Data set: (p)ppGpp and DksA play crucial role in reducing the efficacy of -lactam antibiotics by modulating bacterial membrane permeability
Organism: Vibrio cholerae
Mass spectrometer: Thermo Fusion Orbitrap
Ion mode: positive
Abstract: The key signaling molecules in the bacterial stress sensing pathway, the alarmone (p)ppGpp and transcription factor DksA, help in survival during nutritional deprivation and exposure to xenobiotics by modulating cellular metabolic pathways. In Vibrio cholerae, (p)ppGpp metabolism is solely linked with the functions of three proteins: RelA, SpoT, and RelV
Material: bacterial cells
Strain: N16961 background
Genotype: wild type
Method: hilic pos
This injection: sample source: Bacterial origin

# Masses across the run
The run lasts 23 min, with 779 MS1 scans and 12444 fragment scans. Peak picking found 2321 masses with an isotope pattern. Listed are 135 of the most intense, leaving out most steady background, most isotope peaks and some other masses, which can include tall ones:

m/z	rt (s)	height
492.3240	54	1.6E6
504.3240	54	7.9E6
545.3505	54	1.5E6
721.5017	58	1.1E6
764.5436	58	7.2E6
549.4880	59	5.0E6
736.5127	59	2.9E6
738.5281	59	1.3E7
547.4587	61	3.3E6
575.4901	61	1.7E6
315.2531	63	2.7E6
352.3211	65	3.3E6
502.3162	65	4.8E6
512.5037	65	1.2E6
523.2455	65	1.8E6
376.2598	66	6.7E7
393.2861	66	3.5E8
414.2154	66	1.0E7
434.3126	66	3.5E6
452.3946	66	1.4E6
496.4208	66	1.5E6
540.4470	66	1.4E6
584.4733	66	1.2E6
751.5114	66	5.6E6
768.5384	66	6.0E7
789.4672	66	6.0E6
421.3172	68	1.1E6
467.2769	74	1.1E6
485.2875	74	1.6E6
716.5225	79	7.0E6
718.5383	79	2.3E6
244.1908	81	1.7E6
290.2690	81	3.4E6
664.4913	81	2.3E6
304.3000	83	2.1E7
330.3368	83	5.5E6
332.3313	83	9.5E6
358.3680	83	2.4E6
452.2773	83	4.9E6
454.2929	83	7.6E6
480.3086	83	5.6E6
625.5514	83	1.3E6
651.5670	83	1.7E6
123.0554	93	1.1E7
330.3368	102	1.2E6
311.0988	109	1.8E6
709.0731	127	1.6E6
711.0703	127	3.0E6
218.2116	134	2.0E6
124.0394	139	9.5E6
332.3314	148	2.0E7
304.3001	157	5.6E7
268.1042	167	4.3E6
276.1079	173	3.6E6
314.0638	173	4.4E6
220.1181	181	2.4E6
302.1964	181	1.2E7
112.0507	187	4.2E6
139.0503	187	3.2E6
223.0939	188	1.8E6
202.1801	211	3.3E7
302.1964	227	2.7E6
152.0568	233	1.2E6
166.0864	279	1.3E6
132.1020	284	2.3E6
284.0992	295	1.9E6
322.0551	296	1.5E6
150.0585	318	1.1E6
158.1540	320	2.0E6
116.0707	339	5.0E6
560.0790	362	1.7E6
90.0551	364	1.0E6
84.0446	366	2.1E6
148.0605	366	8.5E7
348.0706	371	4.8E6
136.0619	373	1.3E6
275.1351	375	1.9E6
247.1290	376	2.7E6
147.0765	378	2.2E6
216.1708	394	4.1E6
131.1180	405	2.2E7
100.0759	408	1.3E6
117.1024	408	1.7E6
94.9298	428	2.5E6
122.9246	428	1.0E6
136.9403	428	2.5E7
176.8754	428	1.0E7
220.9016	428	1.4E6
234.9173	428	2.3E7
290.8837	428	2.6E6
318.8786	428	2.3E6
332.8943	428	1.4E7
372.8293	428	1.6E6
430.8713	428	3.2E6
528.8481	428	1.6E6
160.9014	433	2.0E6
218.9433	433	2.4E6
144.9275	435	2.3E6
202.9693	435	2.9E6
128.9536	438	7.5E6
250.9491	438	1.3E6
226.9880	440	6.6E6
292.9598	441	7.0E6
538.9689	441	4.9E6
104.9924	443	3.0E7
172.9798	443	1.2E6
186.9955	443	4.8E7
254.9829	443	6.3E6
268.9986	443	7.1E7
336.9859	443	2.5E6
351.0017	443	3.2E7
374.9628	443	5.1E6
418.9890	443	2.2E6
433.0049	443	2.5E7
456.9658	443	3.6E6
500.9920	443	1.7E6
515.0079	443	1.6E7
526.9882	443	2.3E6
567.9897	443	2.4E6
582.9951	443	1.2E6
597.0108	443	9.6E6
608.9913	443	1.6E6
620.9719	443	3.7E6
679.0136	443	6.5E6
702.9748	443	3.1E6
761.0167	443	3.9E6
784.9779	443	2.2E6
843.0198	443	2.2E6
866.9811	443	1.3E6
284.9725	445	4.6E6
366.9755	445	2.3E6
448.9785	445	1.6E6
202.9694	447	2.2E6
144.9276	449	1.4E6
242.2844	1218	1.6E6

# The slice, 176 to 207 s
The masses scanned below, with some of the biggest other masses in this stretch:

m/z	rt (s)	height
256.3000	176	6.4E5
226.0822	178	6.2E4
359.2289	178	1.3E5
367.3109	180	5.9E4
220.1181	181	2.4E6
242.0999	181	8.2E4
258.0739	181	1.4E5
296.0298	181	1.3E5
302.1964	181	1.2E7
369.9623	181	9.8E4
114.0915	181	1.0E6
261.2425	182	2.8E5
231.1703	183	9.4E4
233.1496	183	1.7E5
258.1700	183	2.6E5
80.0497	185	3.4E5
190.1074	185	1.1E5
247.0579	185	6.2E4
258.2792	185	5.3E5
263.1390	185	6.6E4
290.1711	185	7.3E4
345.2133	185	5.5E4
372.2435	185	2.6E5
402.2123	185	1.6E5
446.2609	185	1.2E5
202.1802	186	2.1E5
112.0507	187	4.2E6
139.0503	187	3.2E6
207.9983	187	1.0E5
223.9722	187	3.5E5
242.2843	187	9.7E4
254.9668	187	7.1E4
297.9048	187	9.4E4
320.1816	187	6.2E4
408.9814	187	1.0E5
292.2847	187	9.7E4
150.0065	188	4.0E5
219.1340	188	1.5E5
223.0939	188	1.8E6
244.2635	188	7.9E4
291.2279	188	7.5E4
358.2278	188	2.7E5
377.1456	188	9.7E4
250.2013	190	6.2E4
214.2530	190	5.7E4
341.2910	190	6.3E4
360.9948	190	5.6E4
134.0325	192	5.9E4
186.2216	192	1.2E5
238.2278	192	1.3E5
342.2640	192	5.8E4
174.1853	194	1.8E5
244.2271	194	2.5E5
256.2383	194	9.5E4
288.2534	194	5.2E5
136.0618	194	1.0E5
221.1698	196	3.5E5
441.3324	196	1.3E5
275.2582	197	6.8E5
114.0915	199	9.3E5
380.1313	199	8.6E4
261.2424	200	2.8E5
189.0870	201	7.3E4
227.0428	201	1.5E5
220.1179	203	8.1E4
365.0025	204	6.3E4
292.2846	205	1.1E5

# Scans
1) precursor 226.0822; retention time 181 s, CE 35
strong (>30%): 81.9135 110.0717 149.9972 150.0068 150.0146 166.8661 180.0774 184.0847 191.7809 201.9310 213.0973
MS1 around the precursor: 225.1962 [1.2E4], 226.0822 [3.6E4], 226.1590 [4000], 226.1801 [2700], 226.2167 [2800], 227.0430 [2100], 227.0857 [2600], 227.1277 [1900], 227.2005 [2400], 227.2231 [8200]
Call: Ion formula probably C9H12N3O4+.

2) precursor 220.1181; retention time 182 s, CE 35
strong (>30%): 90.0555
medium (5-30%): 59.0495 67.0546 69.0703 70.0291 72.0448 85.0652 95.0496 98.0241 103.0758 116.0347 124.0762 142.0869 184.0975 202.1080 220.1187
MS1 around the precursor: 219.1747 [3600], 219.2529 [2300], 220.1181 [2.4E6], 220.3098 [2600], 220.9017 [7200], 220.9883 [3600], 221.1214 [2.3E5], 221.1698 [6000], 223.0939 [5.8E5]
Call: pantothenic acid, C9H17NO5, [M+H]+, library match (level 2). SMILES CC(C)(CO)C(O)C(=O)NCCC(=O)O. Belongs to Organic oxygen compounds > Organooxygen compounds.
Annotated peaks:
  220.1187 C9H18NO5+ (precursor)
  202.1080 C9H16NO4+ (H2O lost)
  184.0975 C9H14NO3+ (2 H2O lost)
  142.0869 C7H12NO2+ (C2H6O3 lost)
  124.0762 C7H10NO+
  116.0347 C4H6NO3+ from *C(=O)NCCC(=O)O
  103.0758 C5H11O2+ from *C(O)C(C)(C)CO
  98.0241 C4H4NO2+
  95.0496 C6H7O+
  90.0555 C3H8NO2+
  85.0652 C5H9O+
  72.0448 C3H6NO+
  70.0291 C3H4NO+
  69.0703 C5H9+
  67.0546 C5H7+
  59.0495 C3H7O+

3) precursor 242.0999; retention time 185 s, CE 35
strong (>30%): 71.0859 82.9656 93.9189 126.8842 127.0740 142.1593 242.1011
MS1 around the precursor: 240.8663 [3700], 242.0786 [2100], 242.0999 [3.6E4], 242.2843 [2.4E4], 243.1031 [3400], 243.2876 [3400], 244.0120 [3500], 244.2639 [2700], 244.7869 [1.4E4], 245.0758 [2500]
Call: Elutes with scan 2, and the two masses fit one molecule, C9H17NO5, as [M+H]+ there and [M+Na]+ here. That would make the ion C9H17NNaO5+.

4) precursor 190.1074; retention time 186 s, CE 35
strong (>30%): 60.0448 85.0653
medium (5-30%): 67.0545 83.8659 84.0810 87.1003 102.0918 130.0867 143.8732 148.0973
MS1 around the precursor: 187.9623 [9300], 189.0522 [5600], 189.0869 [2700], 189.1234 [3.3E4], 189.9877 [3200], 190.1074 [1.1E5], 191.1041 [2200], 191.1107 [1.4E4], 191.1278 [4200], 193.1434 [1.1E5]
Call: The ion is C8H16NO4+.
Annotated peaks:
  148.0973 C6H14NO3+ (C2H2O lost)
  130.0867 C6H12NO2+ (C2H4O2 lost)
  102.0918 C5H12NO+ (C3H4O3 lost)
  85.0653 C5H9O+
  84.0810 C5H10N+
  67.0545 C5H7+
  60.0448 C2H6NO+

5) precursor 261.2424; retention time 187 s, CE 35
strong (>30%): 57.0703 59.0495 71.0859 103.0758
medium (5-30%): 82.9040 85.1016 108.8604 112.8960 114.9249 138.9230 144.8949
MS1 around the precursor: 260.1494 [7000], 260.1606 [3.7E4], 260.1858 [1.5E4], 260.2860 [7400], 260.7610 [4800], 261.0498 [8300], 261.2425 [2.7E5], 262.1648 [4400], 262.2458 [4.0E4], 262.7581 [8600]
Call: Ion C15H33O3+, likely [M+H]+ of C15H32O3; structure open. Likely class: Organooxygen compounds.
Annotated peaks:
  103.0758 C5H11O2+
  85.1016 C6H13+
  71.0859 C5H11+
  59.0495 C3H7O+
  57.0703 C4H9+
Structure candidates for C15H32O3 [M+H]+, most likely first:
  45% 1-[2-(2-methoxyethoxy)ethoxy]decane, CCCCCCCCCCOCCOCCOC
  55% something else

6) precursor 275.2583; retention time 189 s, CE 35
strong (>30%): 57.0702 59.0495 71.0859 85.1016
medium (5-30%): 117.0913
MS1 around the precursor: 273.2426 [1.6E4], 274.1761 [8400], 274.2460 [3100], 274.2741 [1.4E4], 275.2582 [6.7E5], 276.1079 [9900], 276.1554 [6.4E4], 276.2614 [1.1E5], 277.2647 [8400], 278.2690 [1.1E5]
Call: Ion C16H35O3+, likely [M+H]+ of C16H34O3; structure open.
Annotated peaks:
  117.0913 C6H13O2+
  85.1016 C6H13+
  71.0859 C5H11+
  59.0495 C3H7O+
  57.0702 C4H9+
Structure candidates for C16H34O3 [M+H]+, most likely first:
  11% 1-(1-decoxypropan-2-yloxy)propan-2-ol, CCCCCCCCCCOCC(C)OCC(C)O
  8% CC(C)CCCC(C)CCOCC(C)OCC(C)O (in silico)
  81% something else

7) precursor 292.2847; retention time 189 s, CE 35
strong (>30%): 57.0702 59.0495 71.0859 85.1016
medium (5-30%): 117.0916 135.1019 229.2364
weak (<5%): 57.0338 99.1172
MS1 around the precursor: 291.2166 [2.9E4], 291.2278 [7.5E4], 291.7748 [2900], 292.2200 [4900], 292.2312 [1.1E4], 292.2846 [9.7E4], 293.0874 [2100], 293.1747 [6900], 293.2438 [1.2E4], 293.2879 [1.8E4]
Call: Ion C16H38NO3+, likely [M+NH4]+ of C16H34O3; structure open.
Annotated peaks:
  135.1019 C6H15O3+
  117.0916 C6H13O2+
  99.1172 C7H15+
  85.1016 C6H13+
  71.0859 C5H11+
  59.0495 C3H7O+
  57.0702 C4H9+
  57.0338 C3H5O+

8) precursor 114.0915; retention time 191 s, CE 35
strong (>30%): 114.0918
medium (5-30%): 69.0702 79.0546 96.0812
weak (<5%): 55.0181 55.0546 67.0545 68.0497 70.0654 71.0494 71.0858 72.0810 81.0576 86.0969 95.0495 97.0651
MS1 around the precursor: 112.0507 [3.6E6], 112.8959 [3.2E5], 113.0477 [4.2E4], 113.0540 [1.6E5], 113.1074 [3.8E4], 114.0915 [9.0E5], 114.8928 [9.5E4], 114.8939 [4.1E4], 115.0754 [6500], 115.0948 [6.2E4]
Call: The ion is C6H12NO+.
Annotated peaks:
  114.0918 C6H12NO+ (precursor)
  97.0651 C6H9O+ (NH3 lost)
  96.0812 C6H10N+ (H2O lost)
  86.0969 C5H12N+ (CO lost)
  79.0546 C6H7+ (H2O + NH3 lost)
  72.0810 C4H10N+ (C2H2O lost)
  71.0858 C5H11+ (HNCO lost)
  71.0494 C4H7O+ (C2H5N lost)
  70.0654 C4H8N+ (C2H4O lost)
  69.0702 C5H9+ (CH3NO lost)
  68.0497 C4H6N+ (C2H6O lost)
  67.0545 C5H7+ (CH5NO lost)
  55.0546 C4H7+ (C2H5NO lost)
  55.0181 C3H3O+ (C3H9N lost)

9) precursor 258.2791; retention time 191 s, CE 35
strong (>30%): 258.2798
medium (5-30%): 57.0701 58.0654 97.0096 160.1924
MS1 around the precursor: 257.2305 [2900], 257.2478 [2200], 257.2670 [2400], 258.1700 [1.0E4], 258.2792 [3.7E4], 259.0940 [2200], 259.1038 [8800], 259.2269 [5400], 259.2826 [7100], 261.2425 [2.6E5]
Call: The ion is C16H36NO+.
Annotated peaks:
  258.2798 C16H36NO+ (precursor)
  58.0654 C3H8N+
  57.0701 C4H9+

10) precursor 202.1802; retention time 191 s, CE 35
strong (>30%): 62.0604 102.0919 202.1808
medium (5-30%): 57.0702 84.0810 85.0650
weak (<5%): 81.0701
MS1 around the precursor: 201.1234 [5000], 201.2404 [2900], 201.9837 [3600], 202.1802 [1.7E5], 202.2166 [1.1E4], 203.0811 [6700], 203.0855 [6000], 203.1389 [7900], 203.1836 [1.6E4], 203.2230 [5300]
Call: [M+H]+ of 4-Hydroxy-1-(2-hydroxyethyl)-2,2,6,6-tetramethylpiperidine (C11H23NO2); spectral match. CC1(C)CC(O)CC(C)(C)N1CCO.
Annotated peaks:
  202.1808 C11H24NO2+ (precursor)
  102.0919 C5H12NO+
  85.0650 C5H9O+
  84.0810 C5H10N+ tetrahydropyridinium (piperidine type)
  81.0701 C6H9+
  62.0604 C2H8NO+
  57.0702 C4H9+

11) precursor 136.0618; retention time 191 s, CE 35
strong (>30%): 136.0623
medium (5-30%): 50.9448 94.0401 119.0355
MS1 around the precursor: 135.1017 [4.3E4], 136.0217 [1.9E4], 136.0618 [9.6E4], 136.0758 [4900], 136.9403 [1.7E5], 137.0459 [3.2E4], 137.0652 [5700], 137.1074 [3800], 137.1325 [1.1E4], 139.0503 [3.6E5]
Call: The ion is C5H6N5+.
Annotated peaks:
  136.0623 C5H6N5+ (precursor)
  119.0355 C5H3N4+ (NH3 lost)
  94.0401 C4H4N3+ (CH2N2 lost)

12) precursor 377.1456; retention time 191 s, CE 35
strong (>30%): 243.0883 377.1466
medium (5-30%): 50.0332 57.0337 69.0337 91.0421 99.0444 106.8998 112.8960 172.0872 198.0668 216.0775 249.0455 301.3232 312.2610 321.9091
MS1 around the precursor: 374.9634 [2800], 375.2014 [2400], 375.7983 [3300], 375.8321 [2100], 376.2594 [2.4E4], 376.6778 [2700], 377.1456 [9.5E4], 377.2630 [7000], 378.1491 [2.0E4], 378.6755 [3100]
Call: Formula C17H20N4O6, ion [M+H]+. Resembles Riboflavin (Cc1cc2nc3c(=O)[nH]c(=O)nc-3n(CC(O)C(O)C(O)CO)c2cc1C) but not peak for peak; possibly an isomer.
Annotated peaks:
  377.1466 C17H21N4O6+ (precursor)
  216.0775 C11H10N3O2+
  198.0668 C11H8N3O+
  172.0872 C10H10N3+
  99.0444 C5H7O2+
  69.0337 C4H5O+
  57.0337 C3H5O+

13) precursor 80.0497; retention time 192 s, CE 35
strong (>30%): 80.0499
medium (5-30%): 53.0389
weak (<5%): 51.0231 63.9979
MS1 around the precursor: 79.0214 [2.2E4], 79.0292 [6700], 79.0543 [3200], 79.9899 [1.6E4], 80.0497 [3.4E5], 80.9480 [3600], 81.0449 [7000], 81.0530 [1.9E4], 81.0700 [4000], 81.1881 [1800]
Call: The ion is C5H6N+. May be an in-source fragment.
Annotated peaks:
  80.0499 C5H6N+ (precursor)
  53.0389 C4H5+ (HCN lost)
  51.0231 C4H3+ (CH3N lost)

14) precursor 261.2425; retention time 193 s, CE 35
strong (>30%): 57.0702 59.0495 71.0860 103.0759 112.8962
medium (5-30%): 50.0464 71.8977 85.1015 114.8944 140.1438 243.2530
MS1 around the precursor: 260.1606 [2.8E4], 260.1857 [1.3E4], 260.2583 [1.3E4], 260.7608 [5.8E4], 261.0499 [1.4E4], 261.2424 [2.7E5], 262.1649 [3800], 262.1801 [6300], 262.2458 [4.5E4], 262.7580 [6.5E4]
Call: Ion C15H33O3+, likely [M+H]+ of C15H32O3; structure open. Likely class: Organooxygen compounds.
Annotated peaks:
  103.0759 C5H11O2+
  85.1015 C6H13+
  71.0860 C5H11+
  59.0495 C3H7O+
  57.0702 C4H9+
Structure candidates for C15H32O3 [M+H]+, most likely first:
  45% 1-[2-(2-methoxyethoxy)ethoxy]decane, CCCCCCCCCCOCCOCCOC
  55% something else

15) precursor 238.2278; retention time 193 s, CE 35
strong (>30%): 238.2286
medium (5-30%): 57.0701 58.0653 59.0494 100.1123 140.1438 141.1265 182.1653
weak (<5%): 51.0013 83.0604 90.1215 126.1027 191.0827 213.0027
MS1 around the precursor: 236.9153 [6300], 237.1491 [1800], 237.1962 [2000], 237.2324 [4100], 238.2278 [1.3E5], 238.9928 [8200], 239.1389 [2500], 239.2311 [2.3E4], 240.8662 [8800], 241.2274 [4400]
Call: The ion is C14H28N3+.
Annotated peaks:
  238.2286 C14H28N3+ (precursor)
  182.1653 C10H20N3+ (C4H8 lost)
  140.1438 C9H18N+ (C5H10N2 lost)
  126.1027 C6H12N3+
  100.1123 C6H14N+
  83.0604 C4H7N2+
  58.0653 C3H8N+
  57.0701 C4H9+

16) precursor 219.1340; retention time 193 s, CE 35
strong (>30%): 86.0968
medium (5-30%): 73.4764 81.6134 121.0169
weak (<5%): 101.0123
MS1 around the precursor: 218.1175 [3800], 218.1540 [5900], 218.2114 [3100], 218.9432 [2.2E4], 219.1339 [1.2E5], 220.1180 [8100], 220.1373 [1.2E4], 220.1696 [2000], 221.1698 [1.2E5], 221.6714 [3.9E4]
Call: The ion is C9H19N2O4+.
Annotated peaks:
  86.0968 C5H12N+

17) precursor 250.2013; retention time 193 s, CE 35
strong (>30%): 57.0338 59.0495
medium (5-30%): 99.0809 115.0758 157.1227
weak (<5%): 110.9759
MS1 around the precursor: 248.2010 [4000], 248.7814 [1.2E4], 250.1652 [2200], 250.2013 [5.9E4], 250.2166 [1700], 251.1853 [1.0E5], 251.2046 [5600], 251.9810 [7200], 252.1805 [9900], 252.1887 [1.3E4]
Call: Ion formula probably C12H28NO4+.
Annotated peaks:
  157.1227 C9H17O2+
  115.0758 C6H11O2+
  99.0809 C6H11O+
  59.0495 C3H7O+
  57.0338 C3H5O+
Structure candidates for C12H24O4 [M+NH4]+, most likely first:
  31% C=CCOCC(C)OCC(C)OCC(C)O
  5% 2-[2-(2-prop-2-enoxypropoxy)propoxy]propan-1-ol, C=CCOC(C)COC(C)COC(C)CO
  64% something else

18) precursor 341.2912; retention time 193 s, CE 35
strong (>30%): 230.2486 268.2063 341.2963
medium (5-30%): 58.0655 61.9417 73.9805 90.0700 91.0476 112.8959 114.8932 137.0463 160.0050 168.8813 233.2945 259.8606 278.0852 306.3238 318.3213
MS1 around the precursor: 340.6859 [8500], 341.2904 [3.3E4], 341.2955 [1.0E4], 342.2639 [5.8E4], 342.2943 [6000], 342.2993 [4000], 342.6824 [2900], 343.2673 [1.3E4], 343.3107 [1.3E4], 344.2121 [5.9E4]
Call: Low-mass fragments fit 137.0463 C5H5N4O+, 58.0655 C3H8N+. No formula scored well. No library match.

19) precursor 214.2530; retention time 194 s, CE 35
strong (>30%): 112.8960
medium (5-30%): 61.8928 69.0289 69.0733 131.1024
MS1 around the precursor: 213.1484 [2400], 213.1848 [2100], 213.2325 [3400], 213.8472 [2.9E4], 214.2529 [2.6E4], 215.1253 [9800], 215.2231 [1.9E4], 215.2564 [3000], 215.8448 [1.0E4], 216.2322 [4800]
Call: The ion is C14H32N+. Much of the strong signal is not assigned to this ion. The spectrum may be mixed.

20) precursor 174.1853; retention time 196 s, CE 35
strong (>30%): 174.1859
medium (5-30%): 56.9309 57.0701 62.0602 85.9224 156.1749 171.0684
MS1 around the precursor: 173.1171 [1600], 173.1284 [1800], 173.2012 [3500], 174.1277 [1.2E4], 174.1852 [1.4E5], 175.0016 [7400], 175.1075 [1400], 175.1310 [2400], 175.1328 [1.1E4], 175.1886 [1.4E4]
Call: Ion C10H24NO+, likely [M+H]+ of C10H23NO; structure open.
Annotated peaks:
  174.1859 C10H24NO+ (precursor)
  156.1749 C10H22N+ (H2O lost)
  62.0602 C2H8NO+
  57.0701 C4H9+
Structure candidates for C10H23NO [M+H]+, most likely first:
  44% 2-(dibutylamino)ethanol, CCCCN(CCO)CCCC
  6% 2-(6-methylheptylamino)ethanol, CC(C)CCCCCNCCO
  50% something else

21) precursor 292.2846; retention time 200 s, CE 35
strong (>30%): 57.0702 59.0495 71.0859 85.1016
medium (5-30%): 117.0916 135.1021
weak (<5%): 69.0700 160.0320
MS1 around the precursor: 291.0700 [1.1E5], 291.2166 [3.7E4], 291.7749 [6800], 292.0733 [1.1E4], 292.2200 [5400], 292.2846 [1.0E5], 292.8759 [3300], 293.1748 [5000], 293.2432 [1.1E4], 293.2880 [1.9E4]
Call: Ion C16H38NO3+, likely [M+NH4]+ of C16H34O3; structure open.
Annotated peaks:
  135.1021 C6H15O3+
  117.0916 C6H13O2+
  85.1016 C6H13+
  71.0859 C5H11+
  69.0700 C5H9+
  59.0495 C3H7O+
  57.0702 C4H9+

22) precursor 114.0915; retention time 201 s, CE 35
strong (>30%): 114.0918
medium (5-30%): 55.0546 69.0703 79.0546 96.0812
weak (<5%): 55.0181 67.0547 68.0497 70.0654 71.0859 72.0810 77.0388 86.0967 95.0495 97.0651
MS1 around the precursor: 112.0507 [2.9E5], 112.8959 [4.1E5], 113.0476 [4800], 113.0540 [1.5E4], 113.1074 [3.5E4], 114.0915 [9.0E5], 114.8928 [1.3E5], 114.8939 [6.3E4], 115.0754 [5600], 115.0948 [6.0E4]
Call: The ion is C6H12NO+.
Annotated peaks:
  114.0918 C6H12NO+ (precursor)
  97.0651 C6H9O+ (NH3 lost)
  96.0812 C6H10N+ (H2O lost)
  86.0967 C5H12N+ (CO lost)
  79.0546 C6H7+ (H2O + NH3 lost)
  72.0810 C4H10N+ (C2H2O lost)
  71.0859 C5H11+ (HNCO lost)
  70.0654 C4H8N+ (C2H4O lost)
  69.0703 C5H9+ (CH3NO lost)
  68.0497 C4H6N+ (C2H6O lost)
  67.0547 C5H7+ (CH5NO lost)
  55.0546 C4H7+ (C2H5NO lost)
  55.0181 C3H3O+ (C3H9N lost)

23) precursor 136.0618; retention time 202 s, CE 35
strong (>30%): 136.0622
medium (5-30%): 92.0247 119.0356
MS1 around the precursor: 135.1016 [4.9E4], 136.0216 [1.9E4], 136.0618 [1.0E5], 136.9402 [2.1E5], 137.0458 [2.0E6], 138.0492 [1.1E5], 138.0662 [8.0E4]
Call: The ion is C5H6N5+.
Annotated peaks:
  136.0622 C5H6N5+ (precursor)
  119.0356 C5H3N4+ (NH3 lost)
  92.0247 C4H2N3+ (CH4N2 lost)

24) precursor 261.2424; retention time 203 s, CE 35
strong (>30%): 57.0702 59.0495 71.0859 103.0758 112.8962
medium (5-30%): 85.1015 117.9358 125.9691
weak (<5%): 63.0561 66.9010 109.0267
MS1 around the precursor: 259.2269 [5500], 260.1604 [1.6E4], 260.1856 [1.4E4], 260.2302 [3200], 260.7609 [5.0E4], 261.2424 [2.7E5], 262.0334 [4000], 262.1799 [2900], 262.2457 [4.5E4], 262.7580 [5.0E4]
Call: Ion C15H33O3+, likely [M+H]+ of C15H32O3; structure open. Likely class: Organooxygen compounds.
Annotated peaks:
  103.0758 C5H11O2+
  85.1015 C6H13+
  71.0859 C5H11+
  59.0495 C3H7O+
  57.0702 C4H9+
Structure candidates for C15H32O3 [M+H]+, most likely first:
  45% 1-[2-(2-methoxyethoxy)ethoxy]decane, CCCCCCCCCCOCCOCCOC
  55% something else

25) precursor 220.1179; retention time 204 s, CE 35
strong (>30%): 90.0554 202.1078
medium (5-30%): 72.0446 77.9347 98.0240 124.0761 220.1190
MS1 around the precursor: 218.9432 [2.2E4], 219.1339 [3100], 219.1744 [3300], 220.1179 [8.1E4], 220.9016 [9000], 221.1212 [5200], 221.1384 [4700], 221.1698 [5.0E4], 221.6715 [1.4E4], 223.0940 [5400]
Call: Level 3: C9H17NO5 | [M+H]+ | pantothenic acid or isomer | CC(C)(CO)C(O)C(=O)NCCC(=O)O.
Annotated peaks:
  220.1190 C9H18NO5+ (precursor)
  202.1078 C9H16NO4+ (H2O lost)
  124.0761 C7H10NO+
  98.0240 C4H4NO2+
  90.0554 C3H8NO2+
  72.0446 C3H6NO+

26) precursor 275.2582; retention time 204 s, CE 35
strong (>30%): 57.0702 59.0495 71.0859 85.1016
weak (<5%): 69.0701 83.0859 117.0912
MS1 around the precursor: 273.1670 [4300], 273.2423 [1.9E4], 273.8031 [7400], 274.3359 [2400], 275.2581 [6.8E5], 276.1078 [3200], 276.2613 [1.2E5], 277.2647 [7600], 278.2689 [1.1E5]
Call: Ion C16H35O3+, likely [M+H]+ of C16H34O3; structure open.
Annotated peaks:
  117.0912 C6H13O2+
  85.1016 C6H13+
  83.0859 C6H11+
  71.0859 C5H11+
  69.0701 C5H9+
  59.0495 C3H7O+
  57.0702 C4H9+
Structure candidates for C16H34O3 [M+H]+, most likely first:
  11% 1-(1-decoxypropan-2-yloxy)propan-2-ol, CCCCCCCCCCOCC(C)OCC(C)O
  8% CC(C)CCCC(C)CCOCC(C)OCC(C)O (in silico)
  81% something else

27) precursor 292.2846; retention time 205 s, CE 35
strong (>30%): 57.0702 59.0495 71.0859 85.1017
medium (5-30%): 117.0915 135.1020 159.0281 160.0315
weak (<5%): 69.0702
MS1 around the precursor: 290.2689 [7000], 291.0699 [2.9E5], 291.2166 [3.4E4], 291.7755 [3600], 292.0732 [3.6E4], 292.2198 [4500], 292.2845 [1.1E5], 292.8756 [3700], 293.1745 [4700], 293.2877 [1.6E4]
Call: Ion C16H38NO3+, likely [M+NH4]+ of C16H34O3; structure open.
Annotated peaks:
  135.1020 C6H15O3+
  117.0915 C6H13O2+
  85.1017 C6H13+
  71.0859 C5H11+
  69.0702 C5H9+
  59.0495 C3H7O+
  57.0702 C4H9+

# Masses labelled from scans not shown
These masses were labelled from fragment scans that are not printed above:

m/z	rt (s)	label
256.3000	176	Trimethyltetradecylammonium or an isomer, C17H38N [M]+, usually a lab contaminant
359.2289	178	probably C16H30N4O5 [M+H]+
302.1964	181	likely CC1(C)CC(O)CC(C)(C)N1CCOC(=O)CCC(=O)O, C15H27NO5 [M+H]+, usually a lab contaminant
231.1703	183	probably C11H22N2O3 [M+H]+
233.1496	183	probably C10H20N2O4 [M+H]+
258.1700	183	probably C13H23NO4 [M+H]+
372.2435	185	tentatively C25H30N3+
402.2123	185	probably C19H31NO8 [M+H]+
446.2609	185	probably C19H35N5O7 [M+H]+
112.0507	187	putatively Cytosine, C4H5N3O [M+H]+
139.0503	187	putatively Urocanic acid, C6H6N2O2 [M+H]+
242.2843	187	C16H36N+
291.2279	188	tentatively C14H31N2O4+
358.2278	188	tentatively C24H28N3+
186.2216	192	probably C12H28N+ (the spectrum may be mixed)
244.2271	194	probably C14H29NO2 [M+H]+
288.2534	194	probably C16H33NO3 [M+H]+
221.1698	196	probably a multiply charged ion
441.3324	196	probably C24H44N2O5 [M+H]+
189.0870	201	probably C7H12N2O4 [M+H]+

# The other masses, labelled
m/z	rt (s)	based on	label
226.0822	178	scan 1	tentatively C9H12N3O4+
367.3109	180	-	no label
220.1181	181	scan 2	putatively pantothenic acid, C9H17NO5 [M+H]+
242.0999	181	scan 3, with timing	probably [M+Na]+ of the molecule that gives 220.1181 (putatively pantothenic acid)
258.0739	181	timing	probably [M+K]+ of the molecule that gives 220.1181 (putatively pantothenic acid)
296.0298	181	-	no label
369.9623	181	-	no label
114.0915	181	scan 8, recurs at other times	C6H12NO+ (perhaps background, or a peak's tail)
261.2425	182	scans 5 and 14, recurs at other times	probably C15H32O3 [M+H]+ (perhaps background, or a peak's tail)
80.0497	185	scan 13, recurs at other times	C5H6N+ (perhaps background, or a peak's tail)
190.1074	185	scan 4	C8H16NO4+
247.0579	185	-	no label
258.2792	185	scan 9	C16H36NO+
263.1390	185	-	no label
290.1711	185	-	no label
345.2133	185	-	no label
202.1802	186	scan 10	putatively 4-Hydroxy-1-(2-hydroxyethyl)-2,2,6,6-tetramethylpiperidine, C11H23NO2 [M+H]+, usually a lab contaminant
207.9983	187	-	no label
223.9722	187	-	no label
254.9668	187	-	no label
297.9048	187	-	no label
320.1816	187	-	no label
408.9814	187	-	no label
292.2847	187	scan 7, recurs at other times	probably C16H34O3 [M+NH4]+ (perhaps background, or a peak's tail)
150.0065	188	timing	probably [M+K]+ of the molecule that gives 112.0507 (putatively Cytosine)
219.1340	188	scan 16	C9H19N2O4+
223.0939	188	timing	probably [2M+H]+ of the molecule that gives 112.0507 (putatively Cytosine)
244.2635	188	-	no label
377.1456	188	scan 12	tentatively Riboflavin or an isomer, C17H20N4O6 [M+H]+
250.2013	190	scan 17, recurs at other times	tentatively C12H28NO4+ (perhaps background, or a peak's tail)
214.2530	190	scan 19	probably C14H32N+ (the spectrum may be mixed)
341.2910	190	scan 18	no label
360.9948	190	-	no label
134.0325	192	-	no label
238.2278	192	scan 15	C14H28N3+
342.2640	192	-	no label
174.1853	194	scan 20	probably C10H23NO [M+H]+
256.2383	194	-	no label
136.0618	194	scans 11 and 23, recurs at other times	C5H6N5+ (perhaps background, or a peak's tail)
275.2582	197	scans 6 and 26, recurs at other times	probably C16H34O3 [M+H]+ (perhaps background, or a peak's tail)
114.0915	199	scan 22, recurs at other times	C6H12NO+ (perhaps background, or a peak's tail)
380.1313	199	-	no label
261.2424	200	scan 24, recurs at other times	probably C15H32O3 [M+H]+ (perhaps background, or a peak's tail)
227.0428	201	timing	probably [M+K]+ of the molecule that gives 189.0870 (C7H12N2O4)
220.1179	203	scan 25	tentatively pantothenic acid or an isomer, C9H17NO5 [M+H]+
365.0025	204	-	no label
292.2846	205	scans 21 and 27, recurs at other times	probably C16H34O3 [M+NH4]+ (perhaps background, or a peak's tail)

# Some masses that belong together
- At 181 s, 3 masses probably come from one molecule, putatively pantothenic acid (C9H17NO5): 220.1181 [M+H]+, 242.0999 [M+Na]+ and 258.0739 [M+K]+.
- At 187 s, 3 masses probably come from one molecule, putatively Cytosine (C4H5N3O): 112.0507 [M+H]+, 150.0065 [M+K]+ and 223.0939 [2M+H]+.
- At 201 s, 2 masses probably come from one molecule, C7H12N2O4: 189.0870 [M+H]+ and 227.0428 [M+K]+.